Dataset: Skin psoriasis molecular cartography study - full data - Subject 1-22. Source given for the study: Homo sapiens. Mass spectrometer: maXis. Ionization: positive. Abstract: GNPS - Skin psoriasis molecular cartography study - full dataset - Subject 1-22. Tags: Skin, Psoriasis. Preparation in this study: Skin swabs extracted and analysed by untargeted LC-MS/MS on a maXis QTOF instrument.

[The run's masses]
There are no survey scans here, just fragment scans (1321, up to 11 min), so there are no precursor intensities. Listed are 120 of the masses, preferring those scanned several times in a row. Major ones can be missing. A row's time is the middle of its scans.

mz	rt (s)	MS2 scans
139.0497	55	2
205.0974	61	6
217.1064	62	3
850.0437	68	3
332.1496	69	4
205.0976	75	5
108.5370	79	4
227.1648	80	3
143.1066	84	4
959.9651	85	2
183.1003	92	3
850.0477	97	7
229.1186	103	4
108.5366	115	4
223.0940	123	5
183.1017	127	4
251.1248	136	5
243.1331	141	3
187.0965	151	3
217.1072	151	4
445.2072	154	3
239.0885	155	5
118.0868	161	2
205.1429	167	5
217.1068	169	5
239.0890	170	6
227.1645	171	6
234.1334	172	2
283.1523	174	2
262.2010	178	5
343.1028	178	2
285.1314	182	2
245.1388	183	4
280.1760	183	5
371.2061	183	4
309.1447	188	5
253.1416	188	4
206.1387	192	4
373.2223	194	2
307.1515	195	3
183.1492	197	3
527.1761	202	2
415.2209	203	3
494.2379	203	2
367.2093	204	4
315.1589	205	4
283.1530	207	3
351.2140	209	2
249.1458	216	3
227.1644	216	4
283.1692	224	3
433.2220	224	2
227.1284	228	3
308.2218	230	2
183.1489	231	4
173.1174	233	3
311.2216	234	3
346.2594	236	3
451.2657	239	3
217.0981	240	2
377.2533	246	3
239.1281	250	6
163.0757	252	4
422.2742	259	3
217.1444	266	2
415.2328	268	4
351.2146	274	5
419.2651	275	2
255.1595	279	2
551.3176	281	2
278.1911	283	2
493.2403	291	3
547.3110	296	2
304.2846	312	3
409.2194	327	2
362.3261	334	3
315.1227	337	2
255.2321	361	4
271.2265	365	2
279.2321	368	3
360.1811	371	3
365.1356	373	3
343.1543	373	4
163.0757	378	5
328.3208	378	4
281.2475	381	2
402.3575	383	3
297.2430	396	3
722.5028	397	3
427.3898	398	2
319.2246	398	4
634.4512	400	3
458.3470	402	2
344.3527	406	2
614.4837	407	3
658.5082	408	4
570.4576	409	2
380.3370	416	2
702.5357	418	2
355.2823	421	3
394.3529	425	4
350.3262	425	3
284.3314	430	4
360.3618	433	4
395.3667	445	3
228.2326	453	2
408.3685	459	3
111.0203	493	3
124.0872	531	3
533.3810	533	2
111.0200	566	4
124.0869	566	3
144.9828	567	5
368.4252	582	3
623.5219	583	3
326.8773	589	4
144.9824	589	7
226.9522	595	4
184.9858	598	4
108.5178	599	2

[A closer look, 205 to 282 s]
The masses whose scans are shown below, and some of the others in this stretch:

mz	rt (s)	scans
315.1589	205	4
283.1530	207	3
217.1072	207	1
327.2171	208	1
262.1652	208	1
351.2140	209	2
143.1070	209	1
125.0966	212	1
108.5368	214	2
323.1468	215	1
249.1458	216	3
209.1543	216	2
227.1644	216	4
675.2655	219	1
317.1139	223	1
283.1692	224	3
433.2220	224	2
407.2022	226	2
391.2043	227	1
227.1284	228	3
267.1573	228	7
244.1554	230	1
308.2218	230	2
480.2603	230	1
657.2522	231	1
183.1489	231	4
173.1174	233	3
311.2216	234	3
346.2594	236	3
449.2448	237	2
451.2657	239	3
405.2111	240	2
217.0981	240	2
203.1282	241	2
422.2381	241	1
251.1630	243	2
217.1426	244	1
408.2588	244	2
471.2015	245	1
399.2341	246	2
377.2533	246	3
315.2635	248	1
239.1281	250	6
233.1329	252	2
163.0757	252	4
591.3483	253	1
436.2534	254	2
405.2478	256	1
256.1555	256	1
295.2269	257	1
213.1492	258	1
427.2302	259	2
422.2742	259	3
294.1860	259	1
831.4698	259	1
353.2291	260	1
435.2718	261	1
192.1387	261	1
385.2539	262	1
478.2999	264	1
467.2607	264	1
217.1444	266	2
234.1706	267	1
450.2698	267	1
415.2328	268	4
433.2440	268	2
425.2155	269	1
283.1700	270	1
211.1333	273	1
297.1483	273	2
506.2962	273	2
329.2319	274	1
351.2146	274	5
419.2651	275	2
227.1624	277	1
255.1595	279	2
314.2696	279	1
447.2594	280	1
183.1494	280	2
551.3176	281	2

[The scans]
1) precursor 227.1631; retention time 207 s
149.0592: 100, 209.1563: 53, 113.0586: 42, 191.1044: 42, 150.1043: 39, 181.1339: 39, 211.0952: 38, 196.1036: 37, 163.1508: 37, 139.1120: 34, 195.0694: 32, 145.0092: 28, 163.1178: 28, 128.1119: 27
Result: Ion formula probably C13H23O3+. A better scan would help confirm this. Much of the strong signal is not assigned to this ion.

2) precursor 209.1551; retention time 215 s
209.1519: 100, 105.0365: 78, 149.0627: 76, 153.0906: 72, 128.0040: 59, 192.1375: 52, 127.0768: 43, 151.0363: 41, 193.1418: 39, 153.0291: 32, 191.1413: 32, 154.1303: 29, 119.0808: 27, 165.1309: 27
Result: Ion formula probably C13H21O2+. A better scan would help confirm this. Much of the strong signal is not assigned to this ion.

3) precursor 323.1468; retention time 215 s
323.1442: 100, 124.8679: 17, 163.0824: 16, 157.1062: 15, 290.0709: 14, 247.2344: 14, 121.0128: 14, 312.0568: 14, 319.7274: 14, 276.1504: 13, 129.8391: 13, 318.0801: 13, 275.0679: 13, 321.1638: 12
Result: Ion formula probably C15H24NaO6+. The call may need more than this one scan. Much of the strong signal is not assigned to this ion.

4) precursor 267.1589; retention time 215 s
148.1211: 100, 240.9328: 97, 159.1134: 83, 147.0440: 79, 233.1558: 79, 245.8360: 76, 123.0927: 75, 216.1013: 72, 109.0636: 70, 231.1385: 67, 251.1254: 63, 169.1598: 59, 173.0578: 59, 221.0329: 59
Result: Mass differences fit 2 H2O to 231.1385. Low-mass fragments fit 169.1598 C11H21O+, 123.0927 C7H11N2+. No confident formula. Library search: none.

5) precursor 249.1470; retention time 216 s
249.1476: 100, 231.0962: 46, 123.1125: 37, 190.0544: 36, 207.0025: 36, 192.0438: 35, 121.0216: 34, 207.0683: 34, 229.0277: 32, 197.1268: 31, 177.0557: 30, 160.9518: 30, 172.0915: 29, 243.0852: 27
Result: Ion formula probably C15H21O3+. A better scan would help confirm this. Much of the strong signal is not assigned to this ion.

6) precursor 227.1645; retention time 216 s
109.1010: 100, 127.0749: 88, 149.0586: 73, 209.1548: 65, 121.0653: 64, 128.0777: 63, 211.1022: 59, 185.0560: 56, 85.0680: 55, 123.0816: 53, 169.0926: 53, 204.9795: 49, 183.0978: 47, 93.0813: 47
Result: Ion formula probably C13H23O3+. Much of the strong signal is not assigned to this ion.

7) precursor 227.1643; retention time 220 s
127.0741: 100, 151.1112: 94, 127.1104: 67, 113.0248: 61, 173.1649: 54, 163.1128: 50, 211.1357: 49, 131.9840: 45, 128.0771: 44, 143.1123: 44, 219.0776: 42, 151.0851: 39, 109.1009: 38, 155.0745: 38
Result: Ion formula probably C13H23O3+.

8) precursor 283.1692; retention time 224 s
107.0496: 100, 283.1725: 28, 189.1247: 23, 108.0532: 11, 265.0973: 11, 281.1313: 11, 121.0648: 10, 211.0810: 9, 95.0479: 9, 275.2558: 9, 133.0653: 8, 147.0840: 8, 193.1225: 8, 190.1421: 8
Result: Likely formula C19H22O2 ([M+H]+, ion C19H23O2+).
Peaks: 95.0479 = C6H7O+; 107.0496 = C7H7O+; 121.0648 = C8H9O+; 133.0653 = C9H9O+; 193.1225 = C12H17O2+ (C7H6 lost)

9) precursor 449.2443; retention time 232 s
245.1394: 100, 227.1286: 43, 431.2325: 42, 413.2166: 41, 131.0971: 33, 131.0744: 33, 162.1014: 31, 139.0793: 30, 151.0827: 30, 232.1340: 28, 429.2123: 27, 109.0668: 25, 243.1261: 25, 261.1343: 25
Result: Mass differences fit H2O to 431.2325. No confident formula. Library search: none.

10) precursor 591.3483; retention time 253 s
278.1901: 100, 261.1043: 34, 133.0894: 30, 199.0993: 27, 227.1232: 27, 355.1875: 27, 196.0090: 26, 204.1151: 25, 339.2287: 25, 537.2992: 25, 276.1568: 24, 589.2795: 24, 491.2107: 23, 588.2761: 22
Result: Ranked ion formulas (unconfirmed): C29H55N2O6S2+, score 0.13. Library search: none.

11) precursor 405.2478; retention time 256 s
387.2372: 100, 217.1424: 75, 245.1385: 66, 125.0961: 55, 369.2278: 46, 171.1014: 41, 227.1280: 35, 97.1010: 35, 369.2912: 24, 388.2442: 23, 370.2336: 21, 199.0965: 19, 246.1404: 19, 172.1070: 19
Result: Ion formula probably C20H37O8+.
Peaks: 97.1010 = C7H13+; 125.0961 = C8H13O+; 171.1014 = C9H15O3+; 199.0965 = C10H15O4+; 217.1424 = C11H21O4+; 227.1280 = C12H19O4+; 245.1385 = C12H21O5+; 369.2278 = C20H33O6+ (2 H2O lost); 387.2372 = C20H35O7+ (H2O lost)

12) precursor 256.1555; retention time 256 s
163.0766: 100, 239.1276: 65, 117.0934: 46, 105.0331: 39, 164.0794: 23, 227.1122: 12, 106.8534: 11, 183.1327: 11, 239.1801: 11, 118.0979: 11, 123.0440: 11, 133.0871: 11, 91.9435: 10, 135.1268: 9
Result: Ion formula probably C13H22NO4+. A better scan would help confirm this.

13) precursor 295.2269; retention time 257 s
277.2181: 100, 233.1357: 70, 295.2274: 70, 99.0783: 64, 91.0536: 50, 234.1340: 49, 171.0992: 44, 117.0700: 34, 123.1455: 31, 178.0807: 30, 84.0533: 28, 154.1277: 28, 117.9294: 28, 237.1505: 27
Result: The ion is C18H31O3+. Much of the strong signal is not assigned to this ion.

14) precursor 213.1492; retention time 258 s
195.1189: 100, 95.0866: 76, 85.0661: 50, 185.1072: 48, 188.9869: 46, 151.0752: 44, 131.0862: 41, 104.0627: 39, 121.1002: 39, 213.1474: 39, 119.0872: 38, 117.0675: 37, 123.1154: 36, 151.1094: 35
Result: Ion formula probably C12H21O3+. Much of the strong signal is not assigned to this ion.

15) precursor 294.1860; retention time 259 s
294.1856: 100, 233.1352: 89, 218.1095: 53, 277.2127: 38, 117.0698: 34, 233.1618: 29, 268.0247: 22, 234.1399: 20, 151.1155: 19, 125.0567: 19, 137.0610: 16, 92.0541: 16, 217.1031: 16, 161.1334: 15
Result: Ion formula probably C20H24NO+. Much of the strong signal is not assigned to this ion.

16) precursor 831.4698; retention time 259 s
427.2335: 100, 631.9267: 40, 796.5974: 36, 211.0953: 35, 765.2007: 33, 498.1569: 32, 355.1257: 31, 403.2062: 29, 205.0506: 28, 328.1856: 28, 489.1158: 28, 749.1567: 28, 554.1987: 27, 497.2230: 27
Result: Ion formula probably C40H72NaO16+.
Peaks: 205.0506 = C11H9O4+; 355.1257 = C13H23O11+; 427.2335 = C22H35O8+

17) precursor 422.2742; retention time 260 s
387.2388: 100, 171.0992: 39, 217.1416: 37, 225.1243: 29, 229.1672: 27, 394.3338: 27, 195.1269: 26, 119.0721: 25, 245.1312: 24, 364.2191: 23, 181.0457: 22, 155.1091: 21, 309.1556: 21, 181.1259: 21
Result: The ion is C20H40NO8+. A better scan would help confirm this. Much of the strong signal is not assigned to this ion.

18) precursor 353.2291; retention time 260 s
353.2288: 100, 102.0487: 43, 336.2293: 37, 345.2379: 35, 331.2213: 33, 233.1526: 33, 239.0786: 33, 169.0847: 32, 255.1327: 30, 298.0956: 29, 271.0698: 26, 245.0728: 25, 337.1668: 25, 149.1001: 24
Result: Ion formula probably C20H33O5+. A better scan would help confirm this. Much of the strong signal is not assigned to this ion.

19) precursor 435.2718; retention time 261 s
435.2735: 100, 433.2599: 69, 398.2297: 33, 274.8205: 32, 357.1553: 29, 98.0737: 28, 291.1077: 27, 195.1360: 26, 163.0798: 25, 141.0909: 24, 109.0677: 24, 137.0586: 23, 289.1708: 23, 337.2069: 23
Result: Ion formula probably C23H40NaO6+. Much of the strong signal is not assigned to this ion.

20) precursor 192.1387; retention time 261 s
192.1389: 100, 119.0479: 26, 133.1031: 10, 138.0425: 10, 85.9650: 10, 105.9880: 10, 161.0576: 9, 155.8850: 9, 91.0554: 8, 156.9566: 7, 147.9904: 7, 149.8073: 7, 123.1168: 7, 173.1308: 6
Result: The ion is C12H18NO+.

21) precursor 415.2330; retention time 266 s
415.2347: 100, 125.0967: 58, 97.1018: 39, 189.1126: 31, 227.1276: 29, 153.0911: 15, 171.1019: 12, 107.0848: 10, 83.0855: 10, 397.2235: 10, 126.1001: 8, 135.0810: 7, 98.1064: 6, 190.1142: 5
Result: The ion is C21H35O8+.
Peaks: 83.0855 = C6H11+; 97.1018 = C7H13+; 107.0848 = C8H11+; 125.0967 = C8H13O+; 135.0810 = C9H11O+; 153.0911 = C9H13O2+; 171.1019 = C9H15O3+; 189.1126 = C9H17O4+; 227.1276 = C12H19O4+; 397.2235 = C21H33O7+ (H2O lost); 415.2347 = precursor

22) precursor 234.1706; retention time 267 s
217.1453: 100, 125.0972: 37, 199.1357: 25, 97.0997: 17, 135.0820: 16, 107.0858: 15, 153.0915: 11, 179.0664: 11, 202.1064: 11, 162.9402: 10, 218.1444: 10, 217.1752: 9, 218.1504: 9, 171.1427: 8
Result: The ion is C11H24NO4+. A better scan would help confirm this.

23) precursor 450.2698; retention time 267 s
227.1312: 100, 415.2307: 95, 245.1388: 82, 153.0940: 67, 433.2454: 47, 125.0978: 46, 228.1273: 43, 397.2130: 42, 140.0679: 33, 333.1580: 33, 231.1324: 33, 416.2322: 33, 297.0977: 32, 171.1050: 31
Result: The ion is C21H40NO9+. A better scan would help confirm this. Much of the strong signal is not assigned to this ion.

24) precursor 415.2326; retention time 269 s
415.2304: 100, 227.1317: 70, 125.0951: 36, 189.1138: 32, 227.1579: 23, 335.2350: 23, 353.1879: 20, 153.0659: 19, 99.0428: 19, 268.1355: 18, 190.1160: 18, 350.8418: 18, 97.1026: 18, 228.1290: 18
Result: The ion is C21H35O8+. A better scan would help confirm this. Much of the strong signal is not assigned to this ion.

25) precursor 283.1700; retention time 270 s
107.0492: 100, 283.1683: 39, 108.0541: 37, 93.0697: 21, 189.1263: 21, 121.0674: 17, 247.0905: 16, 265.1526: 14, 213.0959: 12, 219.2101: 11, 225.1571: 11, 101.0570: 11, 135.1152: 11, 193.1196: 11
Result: Likely formula C19H22O2 ([M+H]+, ion C19H23O2+).

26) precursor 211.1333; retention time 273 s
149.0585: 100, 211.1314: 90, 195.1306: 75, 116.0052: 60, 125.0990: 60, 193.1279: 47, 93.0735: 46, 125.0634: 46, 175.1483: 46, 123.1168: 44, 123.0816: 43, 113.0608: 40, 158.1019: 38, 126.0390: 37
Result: Ion formula probably C12H19O3+. Much of the strong signal is not assigned to this ion.

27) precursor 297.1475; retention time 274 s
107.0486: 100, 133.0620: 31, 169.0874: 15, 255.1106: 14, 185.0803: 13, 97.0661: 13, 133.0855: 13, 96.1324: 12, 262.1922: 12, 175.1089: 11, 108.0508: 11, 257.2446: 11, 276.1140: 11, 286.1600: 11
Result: The ion is C19H21O3+.

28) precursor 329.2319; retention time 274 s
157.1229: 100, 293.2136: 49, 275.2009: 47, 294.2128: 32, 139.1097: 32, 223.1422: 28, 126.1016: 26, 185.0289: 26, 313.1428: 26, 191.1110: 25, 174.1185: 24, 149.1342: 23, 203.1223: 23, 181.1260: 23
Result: Ion formula probably C18H33O5+. Much of the strong signal is not assigned to this ion.

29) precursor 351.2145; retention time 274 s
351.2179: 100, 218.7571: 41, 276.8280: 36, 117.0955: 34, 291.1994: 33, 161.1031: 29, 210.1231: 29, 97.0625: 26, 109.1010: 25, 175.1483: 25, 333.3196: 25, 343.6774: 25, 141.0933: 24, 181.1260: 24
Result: Ion formula probably C20H31O5+. A better scan would help confirm this. Much of the strong signal is not assigned to this ion.

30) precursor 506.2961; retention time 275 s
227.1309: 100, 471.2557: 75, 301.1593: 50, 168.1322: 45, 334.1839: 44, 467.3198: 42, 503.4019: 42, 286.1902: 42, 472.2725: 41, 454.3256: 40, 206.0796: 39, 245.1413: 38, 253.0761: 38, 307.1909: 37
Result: Ion formula probably C24H44NO10+. A better scan would help confirm this. Much of the strong signal is not assigned to this ion.

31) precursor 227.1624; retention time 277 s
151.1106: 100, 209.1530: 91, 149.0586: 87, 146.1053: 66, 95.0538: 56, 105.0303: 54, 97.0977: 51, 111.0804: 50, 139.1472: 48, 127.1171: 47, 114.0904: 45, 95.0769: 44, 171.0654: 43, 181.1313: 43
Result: The ion is C13H23O3+. A better scan would help confirm this. Much of the strong signal is not assigned to this ion.

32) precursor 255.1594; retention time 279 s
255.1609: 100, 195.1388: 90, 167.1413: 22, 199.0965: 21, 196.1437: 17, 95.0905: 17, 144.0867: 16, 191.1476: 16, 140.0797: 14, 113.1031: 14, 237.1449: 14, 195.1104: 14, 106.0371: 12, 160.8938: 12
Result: Ion formula probably C14H23O4+.

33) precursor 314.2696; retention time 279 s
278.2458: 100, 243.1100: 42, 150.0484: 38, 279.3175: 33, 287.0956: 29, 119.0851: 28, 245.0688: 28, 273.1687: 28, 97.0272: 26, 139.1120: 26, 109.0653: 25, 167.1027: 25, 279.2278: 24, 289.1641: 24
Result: Ion formula probably C18H36NO3+. Much of the strong signal is not assigned to this ion.

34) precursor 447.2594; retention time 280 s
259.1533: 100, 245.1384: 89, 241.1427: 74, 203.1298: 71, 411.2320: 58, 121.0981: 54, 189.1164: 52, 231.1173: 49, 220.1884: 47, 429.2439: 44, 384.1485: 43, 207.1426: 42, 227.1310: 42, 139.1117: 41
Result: Ion formula probably C22H39O9+. A better scan would help confirm this. Much of the strong signal is not assigned to this ion.

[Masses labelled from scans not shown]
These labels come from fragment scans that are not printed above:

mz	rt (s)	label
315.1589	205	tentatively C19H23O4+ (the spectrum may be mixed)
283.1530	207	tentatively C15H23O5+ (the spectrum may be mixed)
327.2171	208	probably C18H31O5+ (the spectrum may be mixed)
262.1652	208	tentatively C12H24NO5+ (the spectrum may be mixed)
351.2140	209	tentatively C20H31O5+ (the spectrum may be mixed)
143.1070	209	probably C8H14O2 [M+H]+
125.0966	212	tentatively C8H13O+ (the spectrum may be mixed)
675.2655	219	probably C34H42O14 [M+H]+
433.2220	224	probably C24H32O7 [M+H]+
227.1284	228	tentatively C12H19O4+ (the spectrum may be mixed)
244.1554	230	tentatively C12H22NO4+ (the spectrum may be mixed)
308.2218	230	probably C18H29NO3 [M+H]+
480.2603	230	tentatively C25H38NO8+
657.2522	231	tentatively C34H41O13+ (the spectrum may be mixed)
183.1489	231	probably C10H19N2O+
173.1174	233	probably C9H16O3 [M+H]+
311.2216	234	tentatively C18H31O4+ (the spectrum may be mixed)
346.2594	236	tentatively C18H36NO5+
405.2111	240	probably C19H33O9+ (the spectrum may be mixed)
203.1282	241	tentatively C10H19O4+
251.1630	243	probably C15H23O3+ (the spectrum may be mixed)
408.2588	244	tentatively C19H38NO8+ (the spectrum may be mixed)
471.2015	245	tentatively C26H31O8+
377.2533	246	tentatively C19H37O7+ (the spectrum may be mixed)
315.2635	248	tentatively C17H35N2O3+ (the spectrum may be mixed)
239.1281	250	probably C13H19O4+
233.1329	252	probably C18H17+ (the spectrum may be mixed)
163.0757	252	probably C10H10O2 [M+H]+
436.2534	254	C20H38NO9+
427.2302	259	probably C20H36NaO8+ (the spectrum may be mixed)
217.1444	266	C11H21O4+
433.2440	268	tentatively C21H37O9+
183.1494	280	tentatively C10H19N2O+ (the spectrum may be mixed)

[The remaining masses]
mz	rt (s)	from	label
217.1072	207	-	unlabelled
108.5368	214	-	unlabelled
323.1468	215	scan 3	tentatively C15H24NaO6+ (the spectrum may be mixed)
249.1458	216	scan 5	tentatively C15H21O3+ (the spectrum may be mixed)
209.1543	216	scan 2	tentatively C13H21O2+ (the spectrum may be mixed)
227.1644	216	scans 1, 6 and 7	tentatively C13H23O3+ (the spectrum may be mixed)
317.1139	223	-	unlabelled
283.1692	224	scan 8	probably C19H22O2 [M+H]+
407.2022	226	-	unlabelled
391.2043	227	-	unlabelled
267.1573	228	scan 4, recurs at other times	unlabelled (perhaps background, or a peak's tail)
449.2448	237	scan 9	unlabelled
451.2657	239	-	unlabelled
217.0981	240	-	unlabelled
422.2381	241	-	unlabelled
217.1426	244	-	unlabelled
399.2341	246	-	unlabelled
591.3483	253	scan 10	unlabelled
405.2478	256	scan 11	tentatively C20H37O8+
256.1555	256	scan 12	tentatively C13H22NO4+
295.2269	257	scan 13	probably C18H31O3+ (the spectrum may be mixed)
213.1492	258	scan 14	tentatively C12H21O3+ (the spectrum may be mixed)
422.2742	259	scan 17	probably C20H40NO8+ (the spectrum may be mixed)
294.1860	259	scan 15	tentatively C20H24NO+ (the spectrum may be mixed)
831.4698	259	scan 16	tentatively C40H72NaO16+
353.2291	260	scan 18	tentatively C20H33O5+ (the spectrum may be mixed)
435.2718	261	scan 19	tentatively C23H40NaO6+ (the spectrum may be mixed)
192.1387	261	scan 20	probably C12H18NO+
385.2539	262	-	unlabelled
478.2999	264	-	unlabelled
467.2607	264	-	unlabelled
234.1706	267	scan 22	probably C11H24NO4+
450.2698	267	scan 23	probably C21H40NO9+ (the spectrum may be mixed)
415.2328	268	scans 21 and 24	C21H35O8+
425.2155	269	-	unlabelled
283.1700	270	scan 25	probably C19H22O2 [M+H]+
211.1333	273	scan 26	tentatively C12H19O3+ (the spectrum may be mixed)
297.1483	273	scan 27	probably C19H21O3+
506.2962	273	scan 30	tentatively C24H44NO10+ (the spectrum may be mixed)
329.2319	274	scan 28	tentatively C18H33O5+ (the spectrum may be mixed)
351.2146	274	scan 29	tentatively C20H31O5+ (the spectrum may be mixed)
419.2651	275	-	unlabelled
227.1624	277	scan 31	probably C13H23O3+ (the spectrum may be mixed)
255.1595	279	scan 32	tentatively C14H23O4+
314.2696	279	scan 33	tentatively C18H36NO3+ (the spectrum may be mixed)
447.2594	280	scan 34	tentatively C22H39O9+ (the spectrum may be mixed)
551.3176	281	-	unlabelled